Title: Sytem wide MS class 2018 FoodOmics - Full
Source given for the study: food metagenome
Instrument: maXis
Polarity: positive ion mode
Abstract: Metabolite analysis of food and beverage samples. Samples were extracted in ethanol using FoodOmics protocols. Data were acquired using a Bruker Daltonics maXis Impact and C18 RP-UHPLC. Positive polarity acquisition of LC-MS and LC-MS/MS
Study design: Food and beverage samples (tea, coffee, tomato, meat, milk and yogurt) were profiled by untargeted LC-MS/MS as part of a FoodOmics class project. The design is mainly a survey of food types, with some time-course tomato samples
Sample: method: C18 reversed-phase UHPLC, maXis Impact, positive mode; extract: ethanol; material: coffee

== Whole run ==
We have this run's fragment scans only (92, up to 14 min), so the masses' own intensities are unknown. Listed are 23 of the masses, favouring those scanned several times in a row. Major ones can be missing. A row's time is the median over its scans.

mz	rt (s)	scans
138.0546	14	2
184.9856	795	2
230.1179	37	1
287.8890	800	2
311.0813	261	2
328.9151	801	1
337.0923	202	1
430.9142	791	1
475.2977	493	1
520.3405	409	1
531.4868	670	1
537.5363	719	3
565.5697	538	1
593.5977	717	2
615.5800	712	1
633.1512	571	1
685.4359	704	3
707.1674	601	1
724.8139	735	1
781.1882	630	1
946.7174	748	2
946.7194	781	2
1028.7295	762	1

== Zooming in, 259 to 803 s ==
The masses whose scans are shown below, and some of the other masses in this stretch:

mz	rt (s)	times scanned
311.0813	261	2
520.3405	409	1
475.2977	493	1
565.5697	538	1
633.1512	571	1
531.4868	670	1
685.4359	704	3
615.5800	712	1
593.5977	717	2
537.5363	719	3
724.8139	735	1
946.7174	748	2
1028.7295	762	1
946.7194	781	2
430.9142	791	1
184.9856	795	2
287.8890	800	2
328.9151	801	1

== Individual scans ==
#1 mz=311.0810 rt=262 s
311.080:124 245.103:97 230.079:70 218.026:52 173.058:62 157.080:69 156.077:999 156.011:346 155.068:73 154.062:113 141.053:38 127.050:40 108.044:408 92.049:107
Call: [M+H]+ of C12H14N4O4S, probably Sulfadimethoxine, COc1cc(NS(=O)(=O)c2ccc(N)cc2)nc(OC)n1. Class: Benzene and substituted derivatives.
Ranked candidates for C12H14N4O4S [M+H]+:
  Sulfadimethoxine, COc1cc(NS(=O)(=O)c2ccc(N)cc2)nc(OC)n1 (0.79)
  sulphamoprine, COc1cc(OC)nc(NS(=O)(=O)c2ccc(N)cc2)n1 (0.09)
  Sulfadoxine, COc1ncnc(NS(=O)(=O)c2ccc(N)cc2)c1OC (0.05)
  not listed (0.07)
Assigned peaks:
  311.080 precursor
  245.103 C12H13N4O2+
  156.077 C6H10N3O2+ (*Nc1cc(OC)nc(OC)n1)
  156.011 C6H6NO2S+ (*S(=O)(=O)c1ccc(N)cc1)
  154.062 C6H8N3O2+ (*Nc1cc(OC)nc(OC)n1)
  108.044 C6H6NO+
  92.049 C6H6N+ (*c1ccc(N)cc1)

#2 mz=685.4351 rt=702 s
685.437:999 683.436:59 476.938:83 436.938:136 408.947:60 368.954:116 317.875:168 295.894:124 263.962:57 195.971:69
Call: Ion formula C42H63NaO4P+; adduct and structure open. Another ion of the same compound would help confirm this.

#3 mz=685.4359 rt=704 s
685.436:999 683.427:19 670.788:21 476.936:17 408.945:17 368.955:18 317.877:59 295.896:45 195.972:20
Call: Ion formula C42H63NaO4P+; adduct and structure open. Another ion of the same compound would help confirm this.

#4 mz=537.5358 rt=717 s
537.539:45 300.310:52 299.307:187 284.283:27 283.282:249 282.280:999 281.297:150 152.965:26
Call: [M+H]+ of C34H68N2O2; a weak lead is N-[2-(hexadecanoylamino)ethyl]hexadecanamide, CCCCCCCCCCCCCCCC(=O)NCCNC(=O)CCCCCCCCCCCCCCC or something close to it. Class: Fatty Acyls.
Assigned peaks:
  537.539 precursor
  299.307 C18H39N2O+
  282.280 C18H36NO+
  281.297 C18H37N2+

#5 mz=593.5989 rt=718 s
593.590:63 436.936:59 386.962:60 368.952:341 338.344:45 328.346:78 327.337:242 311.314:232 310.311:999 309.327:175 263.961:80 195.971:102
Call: [M+H]+ of C38H76N2O2; probably CCCCCCCCCCCCCCCCCC(=O)NCCNC(=O)CCCCCCCCCCCCCCCCC or a near isomer. Class: Fatty Acyls.
Assigned peaks:
  327.337 C20H43N2O+
  310.311 C20H40NO+
  309.327 C20H41N2+

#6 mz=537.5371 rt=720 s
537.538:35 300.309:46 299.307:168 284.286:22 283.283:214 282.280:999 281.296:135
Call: [M+H]+ of C34H68N2O2; a weak lead is N-[2-(hexadecanoylamino)ethyl]hexadecanamide, CCCCCCCCCCCCCCCC(=O)NCCNC(=O)CCCCCCCCCCCCCCC or something close to it. Class: Fatty Acyls.
Assigned peaks:
  537.538 precursor
  299.307 C18H39N2O+
  282.280 C18H36NO+
  281.296 C18H37N2+

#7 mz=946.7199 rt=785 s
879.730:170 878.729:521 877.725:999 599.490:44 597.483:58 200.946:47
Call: Ion C52H100NO13+, likely [M+H]+ of C52H99NO13; structure open. Class: Sphingolipids. A better scan would help confirm this.
Assigned peaks:
  599.490 C35H67O7+

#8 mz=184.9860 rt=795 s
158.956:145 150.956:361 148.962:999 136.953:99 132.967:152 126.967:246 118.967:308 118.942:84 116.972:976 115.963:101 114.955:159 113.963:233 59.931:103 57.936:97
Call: Likely inorganic or metal-containing ion.

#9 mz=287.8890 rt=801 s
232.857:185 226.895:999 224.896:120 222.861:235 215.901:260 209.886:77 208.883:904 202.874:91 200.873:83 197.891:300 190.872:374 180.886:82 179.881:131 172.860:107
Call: Likely inorganic or metal-containing ion.

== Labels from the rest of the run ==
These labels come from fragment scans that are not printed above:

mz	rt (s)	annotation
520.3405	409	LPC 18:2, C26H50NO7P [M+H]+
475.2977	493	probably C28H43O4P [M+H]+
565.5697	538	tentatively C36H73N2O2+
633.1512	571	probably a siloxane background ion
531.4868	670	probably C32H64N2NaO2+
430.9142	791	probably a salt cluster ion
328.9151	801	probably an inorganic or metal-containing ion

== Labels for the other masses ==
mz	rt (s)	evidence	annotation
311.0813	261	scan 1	likely Sulfadimethoxine, C12H14N4O4S [M+H]+, often an added standard
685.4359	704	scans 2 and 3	probably C42H63NaO4P+
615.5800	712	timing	probably [M+Na]+ of the molecule that gives 593.5977 (C38H76N2O2), usually a lab contaminant
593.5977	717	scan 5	likely CCCCCCCCCCCCCCCCCC(=O)NCCNC(=O)CCCCCCCCCCCCCCCCC or an isomer, C38H76N2O2 [M+H]+, usually a lab contaminant
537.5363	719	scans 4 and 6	tentatively N-[2-(hexadecanoylamino)ethyl]hexadecanamide or an isomer, C34H68N2O2 [M+H]+, usually a lab contaminant
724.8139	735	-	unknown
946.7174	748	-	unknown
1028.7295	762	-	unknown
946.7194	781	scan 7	probably C52H99NO13 [M+H]+
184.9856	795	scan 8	probably an inorganic or metal-containing ion
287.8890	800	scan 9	probably an inorganic or metal-containing ion

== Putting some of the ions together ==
- At 717 s, 2 masses probably come from one molecule, likely CCCCCCCCCCCCCCCCCC(=O)NCCNC(=O)CCCCCCCCCCCCCCCCC or an isomer (C38H76N2O2), usually a lab contaminant: 593.5977 [M+H]+ and 615.5800 [M+Na]+.